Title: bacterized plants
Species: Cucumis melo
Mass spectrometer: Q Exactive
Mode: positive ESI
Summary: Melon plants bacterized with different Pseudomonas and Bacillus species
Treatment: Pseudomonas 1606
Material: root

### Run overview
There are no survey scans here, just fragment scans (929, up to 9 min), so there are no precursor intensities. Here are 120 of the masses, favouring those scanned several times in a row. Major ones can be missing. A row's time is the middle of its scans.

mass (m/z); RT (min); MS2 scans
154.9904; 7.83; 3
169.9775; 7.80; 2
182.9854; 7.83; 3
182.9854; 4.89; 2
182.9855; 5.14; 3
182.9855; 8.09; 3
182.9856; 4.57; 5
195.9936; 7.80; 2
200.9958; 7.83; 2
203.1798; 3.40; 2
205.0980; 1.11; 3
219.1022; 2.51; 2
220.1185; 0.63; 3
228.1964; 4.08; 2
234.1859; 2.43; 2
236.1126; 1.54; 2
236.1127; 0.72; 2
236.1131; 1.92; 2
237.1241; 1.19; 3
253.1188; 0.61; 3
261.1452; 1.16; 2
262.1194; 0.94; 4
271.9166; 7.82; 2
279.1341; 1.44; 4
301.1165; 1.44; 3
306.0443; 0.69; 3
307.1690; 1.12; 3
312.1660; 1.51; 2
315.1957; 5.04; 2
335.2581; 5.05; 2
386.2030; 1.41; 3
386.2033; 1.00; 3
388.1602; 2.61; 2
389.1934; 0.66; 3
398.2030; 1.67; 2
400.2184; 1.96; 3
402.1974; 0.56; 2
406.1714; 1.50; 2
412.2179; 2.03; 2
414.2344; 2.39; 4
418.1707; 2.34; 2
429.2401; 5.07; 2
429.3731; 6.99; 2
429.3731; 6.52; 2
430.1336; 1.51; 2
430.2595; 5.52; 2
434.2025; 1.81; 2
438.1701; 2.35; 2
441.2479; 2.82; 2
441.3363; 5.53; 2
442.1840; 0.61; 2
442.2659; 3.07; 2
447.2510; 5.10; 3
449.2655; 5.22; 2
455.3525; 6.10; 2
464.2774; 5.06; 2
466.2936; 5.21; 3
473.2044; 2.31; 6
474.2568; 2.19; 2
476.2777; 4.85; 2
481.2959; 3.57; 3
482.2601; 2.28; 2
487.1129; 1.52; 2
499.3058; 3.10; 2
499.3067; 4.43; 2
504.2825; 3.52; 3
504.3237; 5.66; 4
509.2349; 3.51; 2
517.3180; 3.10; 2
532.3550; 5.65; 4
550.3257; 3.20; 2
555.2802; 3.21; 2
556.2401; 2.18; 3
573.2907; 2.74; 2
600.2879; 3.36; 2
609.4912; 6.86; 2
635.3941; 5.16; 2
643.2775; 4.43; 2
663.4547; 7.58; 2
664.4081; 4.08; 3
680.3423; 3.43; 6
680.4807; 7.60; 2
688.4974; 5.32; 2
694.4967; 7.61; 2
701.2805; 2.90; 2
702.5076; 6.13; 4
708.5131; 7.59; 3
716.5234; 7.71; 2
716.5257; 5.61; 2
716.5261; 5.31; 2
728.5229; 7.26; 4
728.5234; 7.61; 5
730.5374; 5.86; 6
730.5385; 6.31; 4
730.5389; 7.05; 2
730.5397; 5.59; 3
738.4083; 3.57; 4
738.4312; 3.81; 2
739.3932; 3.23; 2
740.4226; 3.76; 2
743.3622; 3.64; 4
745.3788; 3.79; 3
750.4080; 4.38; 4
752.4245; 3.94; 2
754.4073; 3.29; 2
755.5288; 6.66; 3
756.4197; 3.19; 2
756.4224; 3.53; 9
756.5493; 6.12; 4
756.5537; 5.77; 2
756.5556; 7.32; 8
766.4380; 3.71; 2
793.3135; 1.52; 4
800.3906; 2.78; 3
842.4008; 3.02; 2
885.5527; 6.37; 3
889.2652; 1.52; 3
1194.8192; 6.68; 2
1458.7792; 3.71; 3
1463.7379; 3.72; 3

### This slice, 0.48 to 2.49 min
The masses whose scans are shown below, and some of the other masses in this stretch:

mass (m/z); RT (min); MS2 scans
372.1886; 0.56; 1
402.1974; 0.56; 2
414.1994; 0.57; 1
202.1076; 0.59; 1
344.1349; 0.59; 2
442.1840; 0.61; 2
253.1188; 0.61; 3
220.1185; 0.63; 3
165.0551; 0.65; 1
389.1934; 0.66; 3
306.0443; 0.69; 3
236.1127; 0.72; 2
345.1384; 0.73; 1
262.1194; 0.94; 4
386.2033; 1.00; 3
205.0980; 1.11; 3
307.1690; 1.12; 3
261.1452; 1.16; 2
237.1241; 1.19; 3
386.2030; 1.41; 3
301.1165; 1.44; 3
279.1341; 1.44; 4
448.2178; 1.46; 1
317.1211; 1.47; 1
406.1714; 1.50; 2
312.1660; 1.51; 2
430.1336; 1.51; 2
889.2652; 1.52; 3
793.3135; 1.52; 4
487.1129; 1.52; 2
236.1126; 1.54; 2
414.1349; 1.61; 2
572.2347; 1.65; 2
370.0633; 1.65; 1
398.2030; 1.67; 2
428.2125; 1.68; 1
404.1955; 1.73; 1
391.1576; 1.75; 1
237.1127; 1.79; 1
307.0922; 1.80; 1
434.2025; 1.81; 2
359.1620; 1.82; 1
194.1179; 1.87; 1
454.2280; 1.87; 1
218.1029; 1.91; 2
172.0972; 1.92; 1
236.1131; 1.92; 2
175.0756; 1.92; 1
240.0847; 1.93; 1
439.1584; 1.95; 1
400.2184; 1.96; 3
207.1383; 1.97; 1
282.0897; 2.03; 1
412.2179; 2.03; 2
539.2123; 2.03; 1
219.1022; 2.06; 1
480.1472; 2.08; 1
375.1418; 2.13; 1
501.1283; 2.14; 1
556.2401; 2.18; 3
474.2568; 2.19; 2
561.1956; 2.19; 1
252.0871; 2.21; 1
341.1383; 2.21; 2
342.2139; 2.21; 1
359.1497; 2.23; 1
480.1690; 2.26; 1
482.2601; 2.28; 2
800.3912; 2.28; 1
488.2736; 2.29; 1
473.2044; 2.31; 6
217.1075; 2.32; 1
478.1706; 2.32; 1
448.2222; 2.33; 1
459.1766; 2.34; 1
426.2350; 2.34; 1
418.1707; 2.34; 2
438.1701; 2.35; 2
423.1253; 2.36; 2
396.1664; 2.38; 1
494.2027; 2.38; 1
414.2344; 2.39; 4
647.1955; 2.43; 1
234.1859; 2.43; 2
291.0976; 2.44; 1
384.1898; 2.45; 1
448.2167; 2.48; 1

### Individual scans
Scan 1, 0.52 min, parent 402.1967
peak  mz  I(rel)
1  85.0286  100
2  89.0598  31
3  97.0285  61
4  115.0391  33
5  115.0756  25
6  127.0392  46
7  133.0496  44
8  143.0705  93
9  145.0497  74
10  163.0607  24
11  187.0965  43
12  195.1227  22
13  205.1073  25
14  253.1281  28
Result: Likely formula C15H28O11 ([M+NH4]+, ion C15H32NO11+). (p = 0.99).
Assigned peaks:
- 85.0286 = C4H5O2+
- 89.0598 = C4H9O2+
- 97.0285 = C5H5O2+
- 115.0391 = C5H7O3+
- 115.0756 = C6H11O2+
- 127.0392 = C6H7O3+
- 133.0496 = C5H9O4+
- 143.0705 = C7H11O3+
- 145.0497 = C6H9O4+
- 163.0607 = C6H11O5+
- 187.0965 = C9H15O4+
- 195.1227 = C8H19O5+
- 205.1073 = C9H17O5+ loss of C6H15NO6
- 253.1281 = C10H21O7+ loss of C5H11NO4

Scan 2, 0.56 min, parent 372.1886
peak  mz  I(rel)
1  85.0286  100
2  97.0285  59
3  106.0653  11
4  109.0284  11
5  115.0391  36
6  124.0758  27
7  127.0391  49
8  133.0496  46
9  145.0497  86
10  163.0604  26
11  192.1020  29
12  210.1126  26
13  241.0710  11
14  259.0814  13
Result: Composition C14H30NO10+; not identified further. (p = 0.96). Class: Organooxygen compounds.
Assigned peaks:
- 85.0286 = C4H5O2+
- 97.0285 = C5H5O2+
- 109.0284 = C6H5O2+
- 115.0391 = C5H7O3+
- 127.0391 = C6H7O3+
- 133.0496 = C5H9O4+
- 145.0497 = C6H9O4+
- 163.0604 = C6H11O5+
- 192.1020 = C11H14NO2+
- 210.1126 = C11H16NO3+
- 241.0710 = C11H13O6+
- 259.0814 = C11H15O7+

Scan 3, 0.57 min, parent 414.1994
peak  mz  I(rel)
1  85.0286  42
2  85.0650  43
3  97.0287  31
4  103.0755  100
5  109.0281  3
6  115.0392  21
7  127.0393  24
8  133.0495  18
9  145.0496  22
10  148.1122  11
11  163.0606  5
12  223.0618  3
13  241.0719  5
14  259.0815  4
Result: Likely formula C16H28O11 ([M+NH4]+, ion C16H32NO11+). (p = 0.99).
Assigned peaks:
- 85.0286 = C4H5O2+
- 85.0650 = C5H9O+
- 97.0287 = C5H5O2+
- 103.0755 = C5H11O2+
- 115.0392 = C5H7O3+
- 127.0393 = C6H7O3+
- 133.0495 = C5H9O4+
- 145.0496 = C6H9O4+
- 163.0606 = C6H11O5+
Ranked candidates for C16H28O11 [M+NH4]+:
- CC(=O)CC(C)OC1OC(COC2OCC(O)C(O)C2O)C(O)C(O)C1O (in silico): 13%
- CCC(C)C(=O)OC1OC(COC2OCC(O)C(O)C2O)C(O)C(O)C1O: 5%
- not listed: 82%

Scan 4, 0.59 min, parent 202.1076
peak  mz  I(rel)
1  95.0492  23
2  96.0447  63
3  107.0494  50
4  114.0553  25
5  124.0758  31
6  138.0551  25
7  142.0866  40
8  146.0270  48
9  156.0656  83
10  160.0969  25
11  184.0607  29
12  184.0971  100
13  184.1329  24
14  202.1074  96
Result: Composition C9H16NO4+; not identified further. (p = 0.99).
Assigned peaks:
- 95.0492 = C6H7O+ loss of C3H9NO3
- 96.0447 = C5H6NO+ loss of C4H10O3
- 107.0494 = C7H7O+
- 114.0553 = C5H8NO2+ loss of C4H8O2
- 124.0758 = C7H10NO+ loss of C2H6O3
- 138.0551 = C7H8NO2+
- 142.0866 = C7H12NO2+ loss of C2H4O2
- 156.0656 = C7H10NO3+ loss of C2H6O
- 160.0969 = C7H14NO3+ loss of C2H2O
- 184.0971 = C9H14NO3+ loss of H2O
- 202.1074 = C9H16NO4+ (precursor)

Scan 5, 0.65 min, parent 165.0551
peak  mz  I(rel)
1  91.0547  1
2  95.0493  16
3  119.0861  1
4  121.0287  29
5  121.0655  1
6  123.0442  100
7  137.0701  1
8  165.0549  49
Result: Composition C9H9O3+; not identified further. (p = 1.00).
Assigned peaks:
- 95.0493 = C6H7O+ loss of C3H2O2
- 121.0287 = C7H5O2+ loss of C2H4O
- 123.0442 = C7H7O2+ loss of C2H2O
- 165.0549 = C9H9O3+ (precursor)

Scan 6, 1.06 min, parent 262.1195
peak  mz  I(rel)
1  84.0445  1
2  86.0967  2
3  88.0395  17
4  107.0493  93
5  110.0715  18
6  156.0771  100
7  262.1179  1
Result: Likely formula C13H15N3O3 ([M+H]+, ion C13H16N3O3+). (p = 0.99). Class: Carboxylic acids and derivatives.
Assigned peaks:
- 88.0395 = C3H6NO2+ loss of C10H10N2O
- 107.0493 = C7H7O+ loss of C6H9N3O2
- 110.0715 = C5H8N3+ loss of C8H8O3
- 156.0771 = C6H10N3O2+ loss of C7H6O
- 262.1179 = C13H16N3O3+ (precursor)

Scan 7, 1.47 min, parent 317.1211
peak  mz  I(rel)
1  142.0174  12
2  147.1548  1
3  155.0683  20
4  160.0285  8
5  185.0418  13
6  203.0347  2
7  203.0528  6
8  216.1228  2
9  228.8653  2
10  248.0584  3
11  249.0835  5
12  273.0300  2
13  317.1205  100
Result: Likely formula C12H22O8 ([M+Na]+, ion C12H22NaO8+). (p = 0.96).
Assigned peaks:
- 155.0683 = C6H12NaO3+ loss of C6H10O5
- 185.0418 = C6H10NaO5+ loss of C6H12O3
- 203.0528 = C6H12NaO6+ loss of C6H10O2
- 317.1205 = C12H22NaO8+ (precursor)

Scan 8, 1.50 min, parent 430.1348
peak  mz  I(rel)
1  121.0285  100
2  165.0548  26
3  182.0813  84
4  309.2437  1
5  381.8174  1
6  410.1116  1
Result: Formula only (level 4): ion C18H24NO11+; adduct uncertain.
Assigned peaks:
- 121.0285 = C7H5O2+
- 165.0548 = C9H9O3+
- 182.0813 = C9H12NO3+

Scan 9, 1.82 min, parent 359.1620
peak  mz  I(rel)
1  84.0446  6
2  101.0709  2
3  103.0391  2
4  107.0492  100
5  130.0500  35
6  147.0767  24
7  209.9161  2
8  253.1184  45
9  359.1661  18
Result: Likely formula C19H22N2O5 ([M+H]+, ion C19H23N2O5+). (p = 0.76). Class: Carboxylic acids and derivatives.
Assigned peaks:
- 84.0446 = C4H6NO+
- 107.0492 = C7H7O+
- 130.0500 = C5H8NO3+
- 147.0767 = C5H11N2O3+
- 253.1184 = C12H17N2O4+ loss of C7H6O

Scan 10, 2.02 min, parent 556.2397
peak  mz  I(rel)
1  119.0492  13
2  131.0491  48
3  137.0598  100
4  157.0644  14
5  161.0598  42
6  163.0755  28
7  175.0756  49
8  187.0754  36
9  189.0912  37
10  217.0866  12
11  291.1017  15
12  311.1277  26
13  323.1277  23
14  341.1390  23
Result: Tentatively COc1cc(C(OC2OC(CO)C(O)C(O)C2O)C(CO)Oc2ccc(C=CCO)cc2OC)ccc1O or a related isomer (C26H34O12, [M+NH4]+). (p = 0.53).
Assigned peaks:
- 119.0492 = C8H7O+
- 131.0491 = C9H7O+
- 137.0598 = C8H9O2+
- 157.0644 = C11H9O+
- 161.0598 = C10H9O2+
- 163.0755 = C10H11O2+
- 175.0756 = C11H11O2+
- 187.0754 = C12H11O2+
- 189.0912 = C12H13O2+
- 217.0866 = C13H13O3+
- 291.1017 = C19H15O3+

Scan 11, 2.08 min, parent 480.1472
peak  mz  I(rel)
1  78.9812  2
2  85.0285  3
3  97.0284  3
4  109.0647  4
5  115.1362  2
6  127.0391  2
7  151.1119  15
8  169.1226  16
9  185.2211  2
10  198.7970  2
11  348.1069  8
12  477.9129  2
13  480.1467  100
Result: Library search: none. Formula candidates: C17H26N3O13+, score 0.12; C20H27NNaO11+, score 0.09. Small ions: 169.1226 C10H17O2+, 151.1119 C10H15O+, 127.0391 C6H7O3+, 97.0284 C5H5O2+, 85.0285 C4H5O2+.

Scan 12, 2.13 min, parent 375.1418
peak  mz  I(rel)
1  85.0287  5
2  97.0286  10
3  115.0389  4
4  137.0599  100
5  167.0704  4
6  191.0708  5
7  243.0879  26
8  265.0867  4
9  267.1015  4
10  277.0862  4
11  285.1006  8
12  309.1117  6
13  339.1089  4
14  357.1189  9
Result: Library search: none. No confident formula. Small ions: 97.0286 C5H5O2+, 85.0287 C4H5O2+.

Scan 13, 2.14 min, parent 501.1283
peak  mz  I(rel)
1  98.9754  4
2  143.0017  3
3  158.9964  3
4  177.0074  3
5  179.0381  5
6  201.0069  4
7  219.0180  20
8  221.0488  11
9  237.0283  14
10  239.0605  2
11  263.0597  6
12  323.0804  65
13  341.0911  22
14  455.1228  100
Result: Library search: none. Formula candidates: C19H25N4O10S+, score 0.14. Losses from the precursor: CH2O2 to 455.1228.

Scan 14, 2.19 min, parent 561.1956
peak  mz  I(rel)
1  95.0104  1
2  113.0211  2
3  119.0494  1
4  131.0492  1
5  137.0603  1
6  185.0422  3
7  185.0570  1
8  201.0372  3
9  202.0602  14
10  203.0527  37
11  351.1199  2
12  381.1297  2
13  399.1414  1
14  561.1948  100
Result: Comes out with scan 10, and the two masses fit one molecule, C26H34O12, as [M+NH4]+ there and [M+Na]+ here. Tentatively COc1cc(C(OC2OC(CO)C(O)C(O)C2O)C(CO)Oc2ccc(C=CCO)cc2OC)ccc1O or a related isomer (C26H34O12, [M+Na]+). (p = 0.53). Class: Organooxygen compounds.
Assigned peaks:
- 113.0211 = C3H6NaO3+
- 185.0422 = C6H10NaO5+
- 201.0372 = C6H10NaO6+
- 202.0602 = C10H11NaO3+•
- 203.0527 = C6H12NaO6+
- 351.1199 = C19H20NaO5+
- 381.1297 = C20H22NaO6+ loss of C6H12O6
- 561.1948 = C26H34NaO12+ (precursor)
Ranked candidates for C26H34O12 [M+Na]+:
- COc1cc(C(OC2OC(CO)C(O)C(O)C2O)C(CO)Oc2ccc(C=CCO)cc2OC)ccc1O: 23%
- COc1ccc(C(OC2OC(CO)C(O)C(O)C2O)C(CO)Oc2ccc(C=CCO)cc2OC)cc1O: 10%
- Citrusin A, COc1cc(C=CCO)ccc1OC(CO)C(O)c1ccc(OC2OC(CO)C(O)C(O)C2O)c(OC)c1: 6%
- COc1cc(C(O)C(COC2OC(CO)C(O)C(O)C2O)Oc2ccc(C=CCO)cc2OC)ccc1O: 5%
- not listed: 56%

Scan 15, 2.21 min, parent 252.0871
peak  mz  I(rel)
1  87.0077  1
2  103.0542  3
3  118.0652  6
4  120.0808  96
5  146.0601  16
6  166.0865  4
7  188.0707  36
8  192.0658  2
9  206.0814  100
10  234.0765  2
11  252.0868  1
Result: Likely n-carboxyacetyl-d-phenylalanine, O=C(O)CC(=O)NC(Cc1ccccc1)C(=O)O (C12H13NO5, [M+H]+). (p = 0.75). Class: Carboxylic acids and derivatives.
Assigned peaks:
- 118.0652 = C8H8N+ loss of C4H6O5
- 120.0808 = C8H10N+ phenylalanine immonium
- 146.0601 = C9H8NO+ loss of C3H6O4
- 188.0707 = C11H10NO2+ loss of CH2O2 + H2O
- 206.0814 = C11H12NO3+ loss of CH2O2
- 252.0868 = C12H14NO5+ (precursor)
Ranked candidates for C12H13NO5 [M+H]+:
- n-carboxyacetyl-d-phenylalanine, O=C(O)CC(=O)NC(Cc1ccccc1)C(=O)O: 75%
- not listed: 25%

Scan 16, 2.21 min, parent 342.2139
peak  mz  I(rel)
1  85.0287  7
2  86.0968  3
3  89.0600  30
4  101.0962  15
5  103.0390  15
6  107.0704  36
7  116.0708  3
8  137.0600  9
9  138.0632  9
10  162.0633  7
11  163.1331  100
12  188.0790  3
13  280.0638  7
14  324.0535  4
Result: [M+NH4]+ of C14H28O8; probably CCCCOCCOCCOC1OC(CO)C(O)C(O)C1O or a near isomer. (p = 0.72).
Assigned peaks:
- 85.0287 = C4H5O2+
- 89.0600 = C4H9O2+
- 101.0962 = C6H13O+
- 103.0390 = C4H7O3+
- 107.0704 = C4H11O3+
- 137.0600 = C8H9O2+
- 163.1331 = C8H19O3+ loss of C6H13NO5

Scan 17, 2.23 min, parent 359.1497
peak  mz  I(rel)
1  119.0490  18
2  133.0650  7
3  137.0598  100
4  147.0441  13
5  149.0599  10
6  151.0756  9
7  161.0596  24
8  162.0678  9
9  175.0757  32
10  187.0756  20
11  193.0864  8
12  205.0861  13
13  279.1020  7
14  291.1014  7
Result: [M+H-H2O]+ of C20H24O7; best candidate, uncertain: COc1cc(C(O)C(CO)Oc2ccc(C=CCO)cc2OC)ccc1O. (p = 0.59).
Assigned peaks:
- 119.0490 = C8H7O+
- 133.0650 = C9H9O+
- 137.0598 = C8H9O2+
- 147.0441 = C9H7O2+
- 149.0599 = C9H9O2+
- 151.0756 = C9H11O2+
- 161.0596 = C10H9O2+ loss of C10H14O4
- 175.0757 = C11H11O2+ loss of C9H12O4
- 187.0756 = C12H11O2+ loss of C8H12O4
- 193.0864 = C11H13O3+ loss of C9H10O3
- 205.0861 = C12H13O3+ loss of C8H10O3
- 279.1020 = C18H15O3+
- 291.1014 = C19H15O3+
Ranked candidates for C20H24O7 [M+H-H2O]+:
- COc1cc(C(O)C(CO)Oc2ccc(C=CCO)cc2OC)ccc1O: 59%
- not listed: 41%

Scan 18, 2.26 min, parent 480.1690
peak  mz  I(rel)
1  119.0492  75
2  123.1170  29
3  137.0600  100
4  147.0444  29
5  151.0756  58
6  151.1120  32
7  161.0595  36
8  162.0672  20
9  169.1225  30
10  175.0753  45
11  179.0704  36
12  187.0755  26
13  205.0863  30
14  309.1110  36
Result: Ion formula probably C23H30NO8S+. (p = 0.79).
Assigned peaks:
- 119.0492 = C8H7O+
- 123.1170 = C9H15+
- 137.0600 = C8H9O2+
- 147.0444 = C9H7O2+
- 151.0756 = C9H11O2+
- 151.1120 = C10H15O+
- 161.0595 = C10H9O2+
- 162.0672 = C10H10O2+•
- 169.1225 = C10H17O2+
- 175.0753 = C11H11O2+
- 179.0704 = C10H11O3+
- 187.0755 = C12H11O2+
- 205.0863 = C12H13O3+
- 309.1110 = C19H17O4+

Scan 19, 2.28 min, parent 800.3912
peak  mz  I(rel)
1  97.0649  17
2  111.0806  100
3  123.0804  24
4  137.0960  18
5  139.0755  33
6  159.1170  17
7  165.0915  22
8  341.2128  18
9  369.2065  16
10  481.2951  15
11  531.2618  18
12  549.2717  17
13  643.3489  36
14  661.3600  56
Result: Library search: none. No confident formula. Small ions: 165.0915 C10H13O2+, 159.1170 C12H15+, 123.0804 C8H11O+, 111.0806 C7H11O+, 97.0649 C6H9O+.

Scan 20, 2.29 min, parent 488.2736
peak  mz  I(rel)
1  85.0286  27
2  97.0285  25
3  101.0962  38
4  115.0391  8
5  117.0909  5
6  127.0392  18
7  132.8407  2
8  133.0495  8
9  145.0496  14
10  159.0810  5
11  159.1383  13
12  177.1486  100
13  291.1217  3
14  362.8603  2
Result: Ion formula probably C20H42NO12+. (p = 0.70).
Assigned peaks:
- 85.0286 = C4H5O2+
- 97.0285 = C5H5O2+
- 101.0962 = C6H13O+
- 115.0391 = C5H7O3+
- 117.0909 = C6H13O2+
- 127.0392 = C6H7O3+
- 133.0495 = C5H9O4+
- 145.0496 = C6H9O4+
- 159.0810 = C11H11O+
- 159.1383 = C9H19O2+
- 177.1486 = C9H21O3+

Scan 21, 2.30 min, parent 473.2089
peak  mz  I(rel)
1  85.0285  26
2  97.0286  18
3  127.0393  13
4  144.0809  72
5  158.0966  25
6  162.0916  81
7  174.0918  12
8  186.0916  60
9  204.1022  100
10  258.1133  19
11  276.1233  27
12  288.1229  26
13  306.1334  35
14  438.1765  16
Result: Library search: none. Formula candidates: C28H29N2O5+, score 0.15. Small ions: 158.0966 C11H12N+, 144.0809 C10H10N+, 127.0393 C6H7O3+, 97.0286 C5H5O2+, 85.0285 C4H5O2+.

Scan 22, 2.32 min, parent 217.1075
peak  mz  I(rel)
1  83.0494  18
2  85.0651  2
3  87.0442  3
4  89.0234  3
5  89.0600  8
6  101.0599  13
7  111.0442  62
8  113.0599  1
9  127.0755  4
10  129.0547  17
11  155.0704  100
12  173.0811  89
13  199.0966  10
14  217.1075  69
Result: [M+H]+ of C10H16O5; best candidate, uncertain: Lactone G (AA-DEG), O=C1CCCCC(=O)OCCOCCO1. (p = 0.62).
Assigned peaks:
- 83.0494 = C5H7O+ loss of C5H10O4
- 89.0600 = C4H9O2+ loss of C6H8O3
- 101.0599 = C5H9O2+ loss of C5H8O3
- 111.0442 = C6H7O2+ loss of C4H10O3
- 127.0755 = C7H11O2+ loss of C3H6O3
- 129.0547 = C6H9O3+ loss of C4H8O2
- 155.0704 = C8H11O3+ loss of C2H6O2
- 173.0811 = C8H13O4+ loss of C2H4O
- 199.0966 = C10H15O4+ loss of H2O
- 217.1075 = C10H17O5+ (precursor)
Ranked candidates for C10H16O5 [M+H]+:
- Lactone G (AA-DEG), O=C1CCCCC(=O)OCCOCCO1: 62%
- not listed: 38%

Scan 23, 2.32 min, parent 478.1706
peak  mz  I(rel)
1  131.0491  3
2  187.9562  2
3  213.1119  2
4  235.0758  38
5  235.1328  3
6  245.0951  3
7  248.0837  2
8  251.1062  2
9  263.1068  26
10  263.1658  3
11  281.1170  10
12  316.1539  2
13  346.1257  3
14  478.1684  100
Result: Likely formula C21H29NO10 ([M+Na]+, ion C21H29NNaO10+). Another ion of the same compound would help confirm this. (p = 0.86).
Assigned peaks:
- 131.0491 = C9H7O+
- 213.1119 = C11H17O4+
- 235.0758 = C16H11O2+
- 235.1328 = C14H19O3+
- 251.1062 = C17H15O2+
- 263.1068 = C18H15O2+
- 281.1170 = C18H17O3+
- 316.1539 = C18H22NO4+ loss of C3H7NaO6
- 346.1257 = C16H21NNaO6+ loss of C5H8O4
- 478.1684 = C21H29NNaO10+ (precursor)

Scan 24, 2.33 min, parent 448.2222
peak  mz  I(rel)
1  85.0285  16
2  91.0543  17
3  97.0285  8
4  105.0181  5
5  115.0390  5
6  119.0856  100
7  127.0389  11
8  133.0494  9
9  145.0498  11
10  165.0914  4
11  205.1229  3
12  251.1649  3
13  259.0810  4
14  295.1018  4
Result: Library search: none. No confident formula. Small ions: 145.0498 C6H9O4+, 127.0389 C6H7O3+, 119.0856 C9H11+, 115.0390 C5H7O3+, 105.0181 C3H5O4+, 97.0285 C5H5O2+, 91.0543 C7H7+, 85.0285 C4H5O2+. Often a marker: 91.0543 (benzyl or tropylium); isomers are possible.

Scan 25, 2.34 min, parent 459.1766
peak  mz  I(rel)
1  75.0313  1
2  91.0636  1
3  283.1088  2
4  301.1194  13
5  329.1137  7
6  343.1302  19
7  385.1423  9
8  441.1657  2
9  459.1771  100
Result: Likely formula C18H32N2O8S ([M+Na]+, ion C18H32N2NaO8S+). (p = 0.73).
Assigned peaks:
- 283.1088 = C11H20N2NaO3S+ loss of C7H12O5
- 329.1137 = C12H22N2NaO5S+ loss of C6H10O3
- 343.1302 = C13H24N2NaO5S+ loss of C5H8O3
- 441.1657 = C18H30N2NaO7S+ loss of H2O
- 459.1771 = C18H32N2NaO8S+ (precursor)

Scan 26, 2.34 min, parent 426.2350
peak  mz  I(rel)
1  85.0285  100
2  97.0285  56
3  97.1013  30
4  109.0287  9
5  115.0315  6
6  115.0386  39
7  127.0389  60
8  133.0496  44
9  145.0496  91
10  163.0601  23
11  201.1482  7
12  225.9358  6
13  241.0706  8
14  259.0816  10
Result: Likely formula C18H32O10 ([M+NH4]+, ion C18H36NO10+). (p = 0.88).
Assigned peaks:
- 85.0285 = C4H5O2+
- 97.0285 = C5H5O2+
- 97.1013 = C7H13+
- 109.0287 = C6H5O2+
- 115.0386 = C5H7O3+
- 127.0389 = C6H7O3+
- 133.0496 = C5H9O4+
- 145.0496 = C6H9O4+
- 163.0601 = C6H11O5+
- 201.1482 = C11H21O3+

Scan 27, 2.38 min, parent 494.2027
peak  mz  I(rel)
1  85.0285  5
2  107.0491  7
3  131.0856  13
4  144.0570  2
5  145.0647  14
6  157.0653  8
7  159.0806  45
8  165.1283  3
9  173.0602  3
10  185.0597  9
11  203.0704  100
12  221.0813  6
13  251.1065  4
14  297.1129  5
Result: Ion formula probably C24H32NO10+. Another ion of the same compound would help confirm this. (p = 0.82).
Assigned peaks:
- 85.0285 = C4H5O2+
- 107.0491 = C7H7O+
- 131.0856 = C10H11+
- 145.0647 = C10H9O+
- 157.0653 = C11H9O+
- 159.0806 = C11H11O+
- 185.0597 = C12H9O2+
- 203.0704 = C12H11O3+
- 221.0813 = C12H13O4+
- 297.1129 = C18H17O4+ loss of C6H15NO6

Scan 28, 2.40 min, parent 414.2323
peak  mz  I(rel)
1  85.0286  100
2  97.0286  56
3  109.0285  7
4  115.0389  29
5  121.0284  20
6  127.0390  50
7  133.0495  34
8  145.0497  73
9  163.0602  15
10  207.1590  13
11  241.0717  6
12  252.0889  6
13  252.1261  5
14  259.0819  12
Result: Likely formula C17H32O10 ([M+NH4]+, ion C17H36NO10+). This scan alone may not settle the call. (p = 0.74).
Assigned peaks:
- 85.0286 = C4H5O2+
- 97.0286 = C5H5O2+
- 109.0285 = C6H5O2+
- 115.0389 = C5H7O3+
- 121.0284 = C7H5O2+
- 127.0390 = C6H7O3+
- 133.0495 = C5H9O4+
- 145.0497 = C6H9O4+
- 163.0602 = C6H11O5+
- 207.1590 = C10H23O4+

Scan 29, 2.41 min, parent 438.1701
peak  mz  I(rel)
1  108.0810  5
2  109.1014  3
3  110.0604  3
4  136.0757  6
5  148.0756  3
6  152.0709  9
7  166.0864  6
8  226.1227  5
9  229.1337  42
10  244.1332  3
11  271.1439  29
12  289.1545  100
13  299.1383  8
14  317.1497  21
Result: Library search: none. Formula candidates: C20H28N3O6S+, score 0.71. Top candidate: [M+H]+ of C20H27N3O6S. If C20H28N3O6S+: assigned product ions: 317.1497 C17H21N2O4+, 299.1383 C17H19N2O3+, 289.1545 C16H21N2O3+, 271.1439 C16H19N2O2+, 229.1337 C14H17N2O+, 166.0864 C9H12NO2+, 152.0709 C8H10NO2+, 136.0757 C8H10NO+, 108.0810 C7H10N+.

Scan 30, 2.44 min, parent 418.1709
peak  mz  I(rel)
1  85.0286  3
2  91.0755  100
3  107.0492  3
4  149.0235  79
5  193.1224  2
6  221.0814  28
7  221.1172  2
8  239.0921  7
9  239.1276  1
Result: Likely formula C18H24O10 ([M+NH4]+, ion C18H28NO10+). (p = 0.82).
Assigned peaks:
- 91.0755 = C4H11O2+
- 149.0235 = C8H5O3+
- 221.0814 = C12H13O4+ loss of C6H15NO6
- 239.0921 = C12H15O5+ loss of C6H13NO5

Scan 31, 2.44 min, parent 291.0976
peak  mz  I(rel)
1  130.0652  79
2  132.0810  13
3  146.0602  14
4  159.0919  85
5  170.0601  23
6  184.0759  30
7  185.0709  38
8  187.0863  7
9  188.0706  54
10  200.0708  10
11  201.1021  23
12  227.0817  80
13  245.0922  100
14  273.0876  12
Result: [M+H]+ of C14H14N2O5; best candidate, uncertain: Malonyltryptophan, O=C(O)CC(=O)NC(Cc1c[nH]c2ccccc12)C(=O)O. (p = 0.68). Class: Carboxylic acids and derivatives.
Assigned peaks:
- 130.0652 = C9H8N+ loss of C5H7NO5
- 132.0810 = C9H10N+ loss of C5H5NO5
- 146.0602 = C9H8NO+ loss of C5H7NO4
- 159.0919 = C10H11N2+ loss of C4H4O5
- 170.0601 = C11H8NO+ loss of C3H7NO4
- 184.0759 = C12H10NO+ loss of C2H5NO4
- 185.0709 = C11H9N2O+ loss of C3H6O4
- 187.0863 = C11H11N2O+ loss of C3H4O4
- 188.0706 = C11H10NO2+ loss of C3H5NO3
- 200.0708 = C12H10NO2+ loss of C2H5NO3
- 201.1021 = C12H13N2O+ loss of C2H2O4
- 227.0817 = C13H11N2O2+ loss of CH2O2 + H2O
- 245.0922 = C13H13N2O3+ loss of CH2O2
- 273.0876 = C14H13N2O4+ loss of H2O
Ranked candidates for C14H14N2O5 [M+H]+:
- Malonyltryptophan, O=C(O)CC(=O)NC(Cc1c[nH]c2ccccc12)C(=O)O: 68%
- not listed: 32%

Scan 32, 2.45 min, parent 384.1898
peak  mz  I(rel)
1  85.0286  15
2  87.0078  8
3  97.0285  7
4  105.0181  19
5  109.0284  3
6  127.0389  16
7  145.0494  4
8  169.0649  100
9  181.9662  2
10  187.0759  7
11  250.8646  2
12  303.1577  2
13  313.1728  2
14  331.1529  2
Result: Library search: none. Formula candidates: C19H27N3NaO4+, score 0.14. Small ions: 105.0181 C3H5O4+, 97.0285 C5H5O2+, 87.0078 C3H3O3+, 85.0286 C4H5O2+.

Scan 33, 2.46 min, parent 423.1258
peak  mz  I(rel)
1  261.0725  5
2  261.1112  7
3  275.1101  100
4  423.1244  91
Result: Comes out with scan 30, and together they fit one molecule, C18H24O10, as [M+NH4]+ there and [M+Na]+ here. So this ion is probably C18H24NaO10+.
Assigned peaks:
- 261.0725 = C12H14NaO5+ loss of C6H10O5
- 275.1101 = C10H20NaO7+ loss of C8H4O3
- 423.1244 = C18H24NaO10+ (precursor)

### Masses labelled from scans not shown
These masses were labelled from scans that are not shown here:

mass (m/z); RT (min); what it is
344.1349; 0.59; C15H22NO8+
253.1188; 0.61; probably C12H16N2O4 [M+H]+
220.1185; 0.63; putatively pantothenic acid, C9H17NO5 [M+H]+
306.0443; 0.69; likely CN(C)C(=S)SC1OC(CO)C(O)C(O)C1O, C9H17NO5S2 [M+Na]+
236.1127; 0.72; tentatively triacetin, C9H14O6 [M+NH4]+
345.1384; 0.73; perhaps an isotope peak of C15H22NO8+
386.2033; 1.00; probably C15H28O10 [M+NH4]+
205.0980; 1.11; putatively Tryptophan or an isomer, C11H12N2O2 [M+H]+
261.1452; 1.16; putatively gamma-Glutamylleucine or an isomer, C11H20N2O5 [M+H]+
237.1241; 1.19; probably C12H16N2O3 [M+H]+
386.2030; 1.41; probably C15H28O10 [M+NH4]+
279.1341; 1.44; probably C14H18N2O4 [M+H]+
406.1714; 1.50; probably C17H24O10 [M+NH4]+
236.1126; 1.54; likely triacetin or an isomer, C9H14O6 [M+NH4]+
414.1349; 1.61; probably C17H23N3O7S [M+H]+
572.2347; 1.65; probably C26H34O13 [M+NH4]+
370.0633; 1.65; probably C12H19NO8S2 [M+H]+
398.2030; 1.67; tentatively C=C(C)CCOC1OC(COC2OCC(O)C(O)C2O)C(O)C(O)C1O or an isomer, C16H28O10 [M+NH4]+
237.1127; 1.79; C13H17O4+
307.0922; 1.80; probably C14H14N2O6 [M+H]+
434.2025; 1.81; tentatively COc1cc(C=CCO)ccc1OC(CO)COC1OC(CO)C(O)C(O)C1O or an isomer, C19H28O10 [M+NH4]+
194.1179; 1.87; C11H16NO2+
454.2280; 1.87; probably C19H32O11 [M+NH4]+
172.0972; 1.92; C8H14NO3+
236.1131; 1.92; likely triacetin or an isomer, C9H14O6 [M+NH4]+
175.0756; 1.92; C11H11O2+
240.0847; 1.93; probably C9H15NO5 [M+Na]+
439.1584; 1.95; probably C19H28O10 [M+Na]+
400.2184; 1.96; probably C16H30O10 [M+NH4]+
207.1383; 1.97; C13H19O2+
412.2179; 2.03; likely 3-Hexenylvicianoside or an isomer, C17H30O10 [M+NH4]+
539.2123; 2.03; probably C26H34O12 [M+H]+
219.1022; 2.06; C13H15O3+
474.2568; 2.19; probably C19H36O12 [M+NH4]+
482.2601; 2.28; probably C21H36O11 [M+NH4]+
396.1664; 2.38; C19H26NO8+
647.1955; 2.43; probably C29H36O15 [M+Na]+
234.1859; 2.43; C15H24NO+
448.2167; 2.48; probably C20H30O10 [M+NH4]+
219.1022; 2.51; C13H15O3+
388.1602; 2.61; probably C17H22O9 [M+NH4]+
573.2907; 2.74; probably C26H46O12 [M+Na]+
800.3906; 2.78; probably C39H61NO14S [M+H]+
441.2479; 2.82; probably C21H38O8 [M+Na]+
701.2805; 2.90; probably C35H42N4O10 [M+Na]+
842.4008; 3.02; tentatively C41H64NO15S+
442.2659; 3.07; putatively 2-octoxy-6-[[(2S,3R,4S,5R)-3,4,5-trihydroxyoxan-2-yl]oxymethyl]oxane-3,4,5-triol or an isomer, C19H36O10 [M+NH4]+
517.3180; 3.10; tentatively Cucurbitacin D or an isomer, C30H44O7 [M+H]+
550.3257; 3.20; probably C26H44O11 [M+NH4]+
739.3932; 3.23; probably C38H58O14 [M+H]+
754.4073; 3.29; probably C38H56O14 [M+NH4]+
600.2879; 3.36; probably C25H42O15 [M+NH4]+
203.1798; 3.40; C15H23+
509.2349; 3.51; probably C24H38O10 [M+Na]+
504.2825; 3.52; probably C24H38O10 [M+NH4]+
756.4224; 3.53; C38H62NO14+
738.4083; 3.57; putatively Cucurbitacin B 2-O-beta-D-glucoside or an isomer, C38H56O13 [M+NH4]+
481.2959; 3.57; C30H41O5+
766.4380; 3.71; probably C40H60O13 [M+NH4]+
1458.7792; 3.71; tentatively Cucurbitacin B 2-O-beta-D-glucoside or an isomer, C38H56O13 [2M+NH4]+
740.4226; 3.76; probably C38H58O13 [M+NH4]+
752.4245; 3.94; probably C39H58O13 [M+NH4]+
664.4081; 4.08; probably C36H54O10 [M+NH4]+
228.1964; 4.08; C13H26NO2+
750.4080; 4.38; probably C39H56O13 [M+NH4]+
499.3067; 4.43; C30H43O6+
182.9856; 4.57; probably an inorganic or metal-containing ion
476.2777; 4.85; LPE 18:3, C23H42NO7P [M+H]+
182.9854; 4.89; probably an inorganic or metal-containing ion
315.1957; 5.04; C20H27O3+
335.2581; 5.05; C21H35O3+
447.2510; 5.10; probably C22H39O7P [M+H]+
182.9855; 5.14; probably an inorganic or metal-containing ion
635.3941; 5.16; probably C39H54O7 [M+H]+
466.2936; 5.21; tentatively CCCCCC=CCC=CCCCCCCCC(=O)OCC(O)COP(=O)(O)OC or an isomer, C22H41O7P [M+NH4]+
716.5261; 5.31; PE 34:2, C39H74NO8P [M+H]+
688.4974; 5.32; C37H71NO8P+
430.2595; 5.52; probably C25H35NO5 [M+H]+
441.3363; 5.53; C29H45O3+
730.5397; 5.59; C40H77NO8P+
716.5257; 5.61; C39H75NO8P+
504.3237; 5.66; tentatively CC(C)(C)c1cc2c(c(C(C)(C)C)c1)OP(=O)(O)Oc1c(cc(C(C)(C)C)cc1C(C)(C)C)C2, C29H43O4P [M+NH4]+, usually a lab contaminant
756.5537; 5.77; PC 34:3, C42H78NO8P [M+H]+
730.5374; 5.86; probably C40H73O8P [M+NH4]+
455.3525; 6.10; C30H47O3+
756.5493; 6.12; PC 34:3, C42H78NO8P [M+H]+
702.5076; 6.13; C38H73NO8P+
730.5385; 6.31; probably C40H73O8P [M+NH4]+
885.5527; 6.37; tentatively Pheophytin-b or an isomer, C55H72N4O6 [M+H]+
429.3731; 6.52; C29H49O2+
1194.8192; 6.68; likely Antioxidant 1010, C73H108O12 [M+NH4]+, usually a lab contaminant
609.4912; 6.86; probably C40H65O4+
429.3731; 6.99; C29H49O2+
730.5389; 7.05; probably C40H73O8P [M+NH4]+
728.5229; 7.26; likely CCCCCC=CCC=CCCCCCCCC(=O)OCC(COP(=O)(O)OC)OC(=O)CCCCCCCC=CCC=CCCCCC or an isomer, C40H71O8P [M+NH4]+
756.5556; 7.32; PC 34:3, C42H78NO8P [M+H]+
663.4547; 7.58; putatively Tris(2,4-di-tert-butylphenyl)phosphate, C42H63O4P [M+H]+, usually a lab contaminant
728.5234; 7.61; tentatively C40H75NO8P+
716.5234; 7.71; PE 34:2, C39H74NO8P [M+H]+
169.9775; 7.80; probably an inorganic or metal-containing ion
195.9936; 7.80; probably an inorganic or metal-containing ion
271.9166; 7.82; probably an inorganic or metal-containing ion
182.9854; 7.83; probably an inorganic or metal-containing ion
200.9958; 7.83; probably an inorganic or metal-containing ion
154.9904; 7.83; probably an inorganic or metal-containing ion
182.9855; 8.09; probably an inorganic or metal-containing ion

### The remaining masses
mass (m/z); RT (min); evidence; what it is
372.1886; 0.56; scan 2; C14H30NO10+
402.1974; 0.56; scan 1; probably C15H28O11 [M+NH4]+
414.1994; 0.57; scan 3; probably C16H28O11 [M+NH4]+
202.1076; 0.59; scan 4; C9H16NO4+
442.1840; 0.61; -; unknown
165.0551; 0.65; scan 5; C9H9O3+
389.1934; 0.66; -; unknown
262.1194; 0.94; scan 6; probably C13H15N3O3 [M+H]+
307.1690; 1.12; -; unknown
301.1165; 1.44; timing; probably [M+Na]+ of the molecule that gives 279.1341 (C14H18N2O4)
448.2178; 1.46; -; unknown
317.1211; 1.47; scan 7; probably C12H22O8 [M+Na]+
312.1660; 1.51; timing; probably [M+NH4]+ of the molecule that gives 317.1211 (C12H22O8)
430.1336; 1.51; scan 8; C18H24NO11+
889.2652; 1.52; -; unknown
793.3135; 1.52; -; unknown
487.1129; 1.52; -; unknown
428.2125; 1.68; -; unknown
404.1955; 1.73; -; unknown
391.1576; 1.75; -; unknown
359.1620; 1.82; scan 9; probably C19H22N2O5 [M+H]+
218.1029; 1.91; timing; probably [M+H]+ of the molecule that gives 240.0847 (C9H15NO5)
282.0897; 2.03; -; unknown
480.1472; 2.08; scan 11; unknown
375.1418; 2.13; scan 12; unknown
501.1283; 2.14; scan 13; unknown
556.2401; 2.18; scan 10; tentatively COc1cc(C(OC2OC(CO)C(O)C(O)C2O)C(CO)Oc2ccc(C=CCO)cc2OC)ccc1O or an isomer, C26H34O12 [M+NH4]+
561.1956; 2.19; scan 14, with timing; probably [M+Na]+ of the molecule that gives 556.2401 (C26H34O12)
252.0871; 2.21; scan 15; likely n-carboxyacetyl-d-phenylalanine, C12H13NO5 [M+H]+
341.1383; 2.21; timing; probably [M+H-2H2O]+ of the molecule that gives 359.1497 (tentatively COc1cc(C(O)C(CO)Oc2ccc(C=CCO)cc2OC)ccc1O)
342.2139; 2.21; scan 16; likely CCCCOCCOCCOC1OC(CO)C(O)C(O)C1O or an isomer, C14H28O8 [M+NH4]+, usually a lab contaminant
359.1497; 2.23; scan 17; tentatively COc1cc(C(O)C(CO)Oc2ccc(C=CCO)cc2OC)ccc1O, C20H24O7 [M+H-H2O]+
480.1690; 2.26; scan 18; tentatively C23H30NO8S+
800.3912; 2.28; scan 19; unknown
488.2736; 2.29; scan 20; tentatively C20H42NO12+
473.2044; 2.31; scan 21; unknown
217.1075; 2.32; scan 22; tentatively Lactone G (AA-DEG), C10H16O5 [M+H]+, usually a lab contaminant
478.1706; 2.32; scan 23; probably C21H29NO10 [M+Na]+
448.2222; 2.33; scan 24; unknown
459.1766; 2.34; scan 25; probably C18H32N2O8S [M+Na]+
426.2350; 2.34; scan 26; probably C18H32O10 [M+NH4]+
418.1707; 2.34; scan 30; probably C18H24O10 [M+NH4]+
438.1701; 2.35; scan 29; unknown
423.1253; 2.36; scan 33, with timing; probably [M+Na]+ of the molecule that gives 418.1707 (C18H24O10)
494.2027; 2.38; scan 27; tentatively C24H32NO10+
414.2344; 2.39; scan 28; probably C17H32O10 [M+NH4]+
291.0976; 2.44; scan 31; tentatively Malonyltryptophan, C14H14N2O5 [M+H]+
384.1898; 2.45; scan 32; unknown
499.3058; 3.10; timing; probably [M+H-H2O]+ of the molecule that gives 517.3180 (tentatively Cucurbitacin D or an isomer)
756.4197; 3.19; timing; probably [M+NH4]+ of the molecule that gives 739.3932 (C38H58O14)
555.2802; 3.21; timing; probably [M+Na]+ of the molecule that gives 550.3257 (C26H44O11)
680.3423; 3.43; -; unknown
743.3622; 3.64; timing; probably [M+Na]+ of the molecule that gives 738.4083 (putatively Cucurbitacin B 2-O-beta-D-glucoside or an isomer)
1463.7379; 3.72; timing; probably [2M+Na]+ of the molecule that gives 1458.7792 (tentatively Cucurbitacin B 2-O-beta-D-glucoside or an isomer)
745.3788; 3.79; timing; probably [M+Na]+ of the molecule that gives 740.4226 (C38H58O13)
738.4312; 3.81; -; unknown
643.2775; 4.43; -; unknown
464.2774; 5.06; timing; probably [M+NH4]+ of the molecule that gives 447.2510 (C22H39O7P)
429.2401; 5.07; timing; probably [M+H-H2O]+ of the molecule that gives 447.2510 (C22H39O7P)
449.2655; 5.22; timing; probably [M+H]+ of the molecule that gives 466.2936 (tentatively CCCCCC=CCC=CCCCCCCCC(=O)OCC(O)COP(=O)(O)OC or an isomer)
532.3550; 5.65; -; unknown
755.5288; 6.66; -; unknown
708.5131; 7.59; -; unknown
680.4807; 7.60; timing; probably [M+NH4]+ of the molecule that gives 663.4547 (putatively Tris(2,4-di-tert-butylphenyl)phosphate), usually a lab contaminant
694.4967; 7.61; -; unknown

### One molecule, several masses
- At 1.44 min, 2 masses probably come from one molecule, C14H18N2O4: 279.1341 [M+H]+ and 301.1165 [M+Na]+.
- At 1.47 min, 2 masses probably come from one molecule, C12H22O8: 317.1211 [M+Na]+ and 312.1660 [M+NH4]+.
- At 1.93 min, 2 masses probably come from one molecule, C9H15NO5: 240.0847 [M+Na]+ and 218.1029 [M+H]+.
- At 2.18 min, 2 masses probably come from one molecule, tentatively COc1cc(C(OC2OC(CO)C(O)C(O)C2O)C(CO)Oc2ccc(C=CCO)cc2OC)ccc1O or an isomer (C26H34O12): 556.2401 [M+NH4]+ and 561.1956 [M+Na]+.
- At 2.23 min, 2 masses probably come from one molecule, tentatively COc1cc(C(O)C(CO)Oc2ccc(C=CCO)cc2OC)ccc1O (C20H24O7): 359.1497 [M+H-H2O]+ and 341.1383 [M+H-2H2O]+.
- At 2.34 min, 2 masses probably come from one molecule, C18H24O10: 418.1707 [M+NH4]+ and 423.1253 [M+Na]+.
- At 3.10 min, 2 masses probably come from one molecule, tentatively Cucurbitacin D or an isomer (C30H44O7): 517.3180 [M+H]+ and 499.3058 [M+H-H2O]+.
- At 3.20 min, 2 masses probably come from one molecule, C26H44O11: 550.3257 [M+NH4]+ and 555.2802 [M+Na]+.
- At 3.23 min, 2 masses probably come from one molecule, C38H58O14: 739.3932 [M+H]+ and 756.4197 [M+NH4]+.
- At 3.57 min, 2 masses probably come from one molecule, putatively Cucurbitacin B 2-O-beta-D-glucoside or an isomer (C38H56O13): 738.4083 [M+NH4]+ and 743.3622 [M+Na]+.
- At 3.71 min, 2 masses probably come from one molecule, tentatively Cucurbitacin B 2-O-beta-D-glucoside or an isomer (C38H56O13): 1458.7792 [2M+NH4]+ and 1463.7379 [2M+Na]+.
- At 3.76 min, 2 masses probably come from one molecule, C38H58O13: 740.4226 [M+NH4]+ and 745.3788 [M+Na]+.
- At 5.10 min, 3 masses probably come from one molecule, C22H39O7P: 447.2510 [M+H]+, 464.2774 [M+NH4]+ and 429.2401 [M+H-H2O]+.
- At 5.21 min, 2 masses probably come from one molecule, tentatively CCCCCC=CCC=CCCCCCCCC(=O)OCC(O)COP(=O)(O)OC or an isomer (C22H41O7P): 466.2936 [M+NH4]+ and 449.2655 [M+H]+.
- At 7.58 min, 2 masses probably come from one molecule, putatively Tris(2,4-di-tert-butylphenyl)phosphate (C42H63O4P), usually a lab contaminant: 663.4547 [M+H]+ and 680.4807 [M+NH4]+.